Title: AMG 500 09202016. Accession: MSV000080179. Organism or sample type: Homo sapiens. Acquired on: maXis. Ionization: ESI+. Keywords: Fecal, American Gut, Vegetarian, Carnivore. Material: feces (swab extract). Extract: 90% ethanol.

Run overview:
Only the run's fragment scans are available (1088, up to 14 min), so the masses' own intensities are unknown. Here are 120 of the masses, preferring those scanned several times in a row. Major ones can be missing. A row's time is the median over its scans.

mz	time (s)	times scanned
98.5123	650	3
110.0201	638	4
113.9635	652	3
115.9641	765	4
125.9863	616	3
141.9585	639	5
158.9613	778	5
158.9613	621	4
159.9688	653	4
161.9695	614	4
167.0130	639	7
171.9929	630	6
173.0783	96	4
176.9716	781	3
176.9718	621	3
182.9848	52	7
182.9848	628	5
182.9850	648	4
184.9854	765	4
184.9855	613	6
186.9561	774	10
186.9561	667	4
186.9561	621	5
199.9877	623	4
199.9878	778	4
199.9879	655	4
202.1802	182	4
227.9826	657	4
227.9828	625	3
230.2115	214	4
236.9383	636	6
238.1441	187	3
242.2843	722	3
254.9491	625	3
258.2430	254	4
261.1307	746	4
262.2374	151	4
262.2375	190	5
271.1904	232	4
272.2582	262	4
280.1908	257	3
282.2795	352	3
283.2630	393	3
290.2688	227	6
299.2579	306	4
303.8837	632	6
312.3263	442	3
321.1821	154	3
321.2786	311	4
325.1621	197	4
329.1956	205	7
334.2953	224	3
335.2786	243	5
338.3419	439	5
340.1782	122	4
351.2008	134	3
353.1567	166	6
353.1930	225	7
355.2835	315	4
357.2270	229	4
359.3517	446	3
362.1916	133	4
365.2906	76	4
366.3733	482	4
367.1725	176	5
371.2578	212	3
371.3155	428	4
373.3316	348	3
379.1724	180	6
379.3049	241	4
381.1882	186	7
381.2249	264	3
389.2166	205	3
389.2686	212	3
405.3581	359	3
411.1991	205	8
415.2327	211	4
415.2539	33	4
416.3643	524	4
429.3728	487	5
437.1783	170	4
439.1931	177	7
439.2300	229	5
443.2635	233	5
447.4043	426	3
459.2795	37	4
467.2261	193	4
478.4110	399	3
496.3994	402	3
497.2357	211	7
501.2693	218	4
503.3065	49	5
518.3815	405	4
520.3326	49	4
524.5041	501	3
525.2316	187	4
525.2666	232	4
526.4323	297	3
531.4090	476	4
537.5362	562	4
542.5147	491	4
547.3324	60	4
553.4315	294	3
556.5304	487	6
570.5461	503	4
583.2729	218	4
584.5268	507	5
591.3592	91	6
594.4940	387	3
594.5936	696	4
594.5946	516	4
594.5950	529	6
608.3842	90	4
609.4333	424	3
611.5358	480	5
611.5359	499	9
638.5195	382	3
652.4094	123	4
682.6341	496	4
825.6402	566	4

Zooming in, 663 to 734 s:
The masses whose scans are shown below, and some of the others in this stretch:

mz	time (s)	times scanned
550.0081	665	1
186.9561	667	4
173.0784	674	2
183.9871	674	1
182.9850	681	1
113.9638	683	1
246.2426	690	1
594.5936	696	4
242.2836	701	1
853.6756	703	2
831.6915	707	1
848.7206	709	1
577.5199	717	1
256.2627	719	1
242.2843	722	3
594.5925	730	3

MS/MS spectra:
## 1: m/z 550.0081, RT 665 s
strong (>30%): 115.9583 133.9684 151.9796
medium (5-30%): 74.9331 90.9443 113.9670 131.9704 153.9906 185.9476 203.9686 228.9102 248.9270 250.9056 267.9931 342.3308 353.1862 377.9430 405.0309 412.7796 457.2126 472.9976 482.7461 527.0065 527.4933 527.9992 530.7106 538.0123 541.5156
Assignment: Reads as inorganic or metal-containing ion. A better scan would help confirm this. (p = 0.64)

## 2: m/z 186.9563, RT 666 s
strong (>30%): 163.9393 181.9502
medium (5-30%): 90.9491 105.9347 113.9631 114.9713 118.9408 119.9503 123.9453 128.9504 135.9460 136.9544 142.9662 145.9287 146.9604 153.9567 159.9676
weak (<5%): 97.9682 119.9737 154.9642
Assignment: Reads as inorganic or metal-containing ion. (p = 0.80)

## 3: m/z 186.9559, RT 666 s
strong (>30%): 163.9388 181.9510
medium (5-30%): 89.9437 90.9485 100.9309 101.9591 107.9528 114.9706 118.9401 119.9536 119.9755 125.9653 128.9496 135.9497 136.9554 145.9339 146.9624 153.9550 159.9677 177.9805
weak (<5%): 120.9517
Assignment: Reads as inorganic or metal-containing ion. (p = 0.80)

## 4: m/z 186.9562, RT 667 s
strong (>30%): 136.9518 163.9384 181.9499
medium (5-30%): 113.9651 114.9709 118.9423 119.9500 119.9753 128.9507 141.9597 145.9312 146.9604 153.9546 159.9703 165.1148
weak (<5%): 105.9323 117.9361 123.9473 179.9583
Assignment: Reads as inorganic or metal-containing ion. (p = 0.80)

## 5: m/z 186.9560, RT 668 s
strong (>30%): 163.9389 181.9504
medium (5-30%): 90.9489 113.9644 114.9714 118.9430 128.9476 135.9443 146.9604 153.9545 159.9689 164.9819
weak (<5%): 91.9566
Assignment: Reads as inorganic or metal-containing ion. (p = 0.80)

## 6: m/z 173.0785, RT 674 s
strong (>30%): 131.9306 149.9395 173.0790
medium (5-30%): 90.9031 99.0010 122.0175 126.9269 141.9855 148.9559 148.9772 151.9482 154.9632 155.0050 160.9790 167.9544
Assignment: Reads as inorganic or metal-containing ion. (p = 0.80)

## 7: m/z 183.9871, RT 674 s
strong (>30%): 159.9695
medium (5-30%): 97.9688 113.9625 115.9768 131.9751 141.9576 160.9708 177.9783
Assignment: Reads as inorganic or metal-containing ion. (p = 0.80)

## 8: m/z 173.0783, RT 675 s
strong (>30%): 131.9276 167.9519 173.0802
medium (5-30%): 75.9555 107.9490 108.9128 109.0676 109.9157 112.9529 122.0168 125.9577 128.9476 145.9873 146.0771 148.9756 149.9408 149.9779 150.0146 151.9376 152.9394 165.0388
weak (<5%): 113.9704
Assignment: Reads as inorganic or metal-containing ion. A better scan would help confirm this. (p = 0.78)

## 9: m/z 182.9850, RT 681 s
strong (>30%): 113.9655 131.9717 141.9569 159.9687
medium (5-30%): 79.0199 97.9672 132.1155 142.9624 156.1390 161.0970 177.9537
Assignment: Reads as inorganic or metal-containing ion. (p = 0.80)

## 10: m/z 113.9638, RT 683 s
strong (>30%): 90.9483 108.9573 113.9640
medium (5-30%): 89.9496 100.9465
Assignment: Probably not a sample metabolite as such: iron adduct ion, FeC2H4NO+. (p = 0.97)

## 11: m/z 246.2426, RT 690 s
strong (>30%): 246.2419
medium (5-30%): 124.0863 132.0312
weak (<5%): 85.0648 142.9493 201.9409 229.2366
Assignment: Tentative composition C14H32NO2+.

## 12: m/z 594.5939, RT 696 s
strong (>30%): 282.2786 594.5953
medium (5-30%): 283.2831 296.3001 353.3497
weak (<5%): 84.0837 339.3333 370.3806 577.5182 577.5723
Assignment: Tentative composition C37H76N3O2+. (p = 0.58)

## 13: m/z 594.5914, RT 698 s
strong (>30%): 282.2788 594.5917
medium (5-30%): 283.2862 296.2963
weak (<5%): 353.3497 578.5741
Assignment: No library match. Ranked ion formulas (unconfirmed): C37H76N3O2+ 0.10.

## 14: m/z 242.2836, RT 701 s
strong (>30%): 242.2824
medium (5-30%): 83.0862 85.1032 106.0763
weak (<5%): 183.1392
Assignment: The ion is C16H36N+.

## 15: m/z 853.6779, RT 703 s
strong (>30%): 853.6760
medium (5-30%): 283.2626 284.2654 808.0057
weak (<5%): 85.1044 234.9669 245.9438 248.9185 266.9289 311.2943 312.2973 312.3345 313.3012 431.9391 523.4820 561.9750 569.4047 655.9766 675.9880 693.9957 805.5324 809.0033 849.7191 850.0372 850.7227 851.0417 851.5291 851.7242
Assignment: Tentative composition C48H94NaO10+. Another ion of the same compound would help confirm this.

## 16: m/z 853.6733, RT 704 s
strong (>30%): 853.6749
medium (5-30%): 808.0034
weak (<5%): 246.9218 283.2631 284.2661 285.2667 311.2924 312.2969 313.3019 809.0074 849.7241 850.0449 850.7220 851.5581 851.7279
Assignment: Tentative composition C48H94NaO10+. Another ion of the same compound would help confirm this.

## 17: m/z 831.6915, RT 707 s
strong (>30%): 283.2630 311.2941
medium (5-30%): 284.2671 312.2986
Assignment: Tentative composition C48H95O10+. Another ion of the same compound would help confirm this. (p = 0.86)

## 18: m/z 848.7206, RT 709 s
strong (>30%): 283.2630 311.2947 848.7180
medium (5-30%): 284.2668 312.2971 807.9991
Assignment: Fragments: 311.2947 C20H39O2+, 283.2630 C18H35O2+. Tentatively CCCCCCCCCCCCCCCCCC(=O)OCCOCCOCCOCCOCCOCCOCCOC(=O)CCCCCCCCCCCCCCC or a related isomer (C48H94O10, [M+NH4]+). (p = 0.53).
Candidates for C48H94O10 [M+NH4]+, with the chance of each:
CCCCCCCCCCCCCCCCCC(=O)OCCOCCOCCOCCOCCOCCOCCOC(=O)CCCCCCCCCCCCCCC (44%)
not listed (56%)

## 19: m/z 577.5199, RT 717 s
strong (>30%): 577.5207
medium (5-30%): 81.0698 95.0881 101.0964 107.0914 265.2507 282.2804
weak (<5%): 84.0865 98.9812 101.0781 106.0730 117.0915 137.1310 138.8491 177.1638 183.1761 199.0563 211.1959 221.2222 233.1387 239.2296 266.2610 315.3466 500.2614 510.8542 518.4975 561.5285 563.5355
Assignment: Fragments: 177.1638 C13H21+, 117.0915 C6H13O2+, 101.0964 C6H13O+, 81.0698 C6H9+. Tentative composition C37H69O4+.

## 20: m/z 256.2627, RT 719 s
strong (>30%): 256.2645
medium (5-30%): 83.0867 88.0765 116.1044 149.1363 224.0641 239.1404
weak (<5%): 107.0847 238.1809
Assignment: Fragment formulas: 107.0847 C8H11+, 88.0765 C4H10NO+. Ion C16H34NO+, likely [M+H]+ of C16H33NO; structure open.

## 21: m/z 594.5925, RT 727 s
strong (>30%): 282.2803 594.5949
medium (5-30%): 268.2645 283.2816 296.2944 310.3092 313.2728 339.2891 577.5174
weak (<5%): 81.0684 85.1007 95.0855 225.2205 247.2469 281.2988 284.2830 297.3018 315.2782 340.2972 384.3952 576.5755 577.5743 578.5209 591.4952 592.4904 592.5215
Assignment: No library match. Ranked ion formulas (unconfirmed): C37H76N3O2+ 0.13. Small ions: 95.0855 C7H11+, 85.1007 C6H13+.

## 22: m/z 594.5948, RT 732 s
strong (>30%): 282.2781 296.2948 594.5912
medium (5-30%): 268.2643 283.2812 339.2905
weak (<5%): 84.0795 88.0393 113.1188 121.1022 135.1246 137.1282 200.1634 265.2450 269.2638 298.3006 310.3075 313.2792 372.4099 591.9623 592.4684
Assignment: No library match. Ranked ion formulas (unconfirmed): C37H76N3O2+ 0.40.

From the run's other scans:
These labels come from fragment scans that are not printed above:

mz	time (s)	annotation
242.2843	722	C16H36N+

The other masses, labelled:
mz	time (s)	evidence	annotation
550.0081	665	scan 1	probably an inorganic or metal-containing ion
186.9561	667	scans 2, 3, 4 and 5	probably an inorganic or metal-containing ion
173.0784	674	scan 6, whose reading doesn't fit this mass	unknown
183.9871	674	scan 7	probably an inorganic or metal-containing ion
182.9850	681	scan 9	probably an inorganic or metal-containing ion
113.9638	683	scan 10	probably an iron adduct ion
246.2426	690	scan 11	tentatively C14H32NO2+
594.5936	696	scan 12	tentatively C37H76N3O2+
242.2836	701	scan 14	probably C16H36N+
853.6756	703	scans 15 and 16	tentatively C48H94NaO10+
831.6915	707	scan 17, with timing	probably [M+H]+ of the molecule that gives 848.7206 (C48H94O10), usually a lab contaminant
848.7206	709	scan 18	tentatively CCCCCCCCCCCCCCCCCC(=O)OCCOCCOCCOCCOCCOCCOCCOC(=O)CCCCCCCCCCCCCCC or an isomer, C48H94O10 [M+NH4]+, usually a lab contaminant
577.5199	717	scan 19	tentatively C37H69O4+
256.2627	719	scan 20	probably C16H33NO [M+H]+
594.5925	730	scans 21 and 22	unknown

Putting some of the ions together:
- At 709 s, 2 masses probably come from one molecule, tentatively CCCCCCCCCCCCCCCCCC(=O)OCCOCCOCCOCCOCCOCCOCCOC(=O)CCCCCCCCCCCCCCC or an isomer (C48H94O10), usually a lab contaminant: 848.7206 [M+NH4]+ and 831.6915 [M+H]+.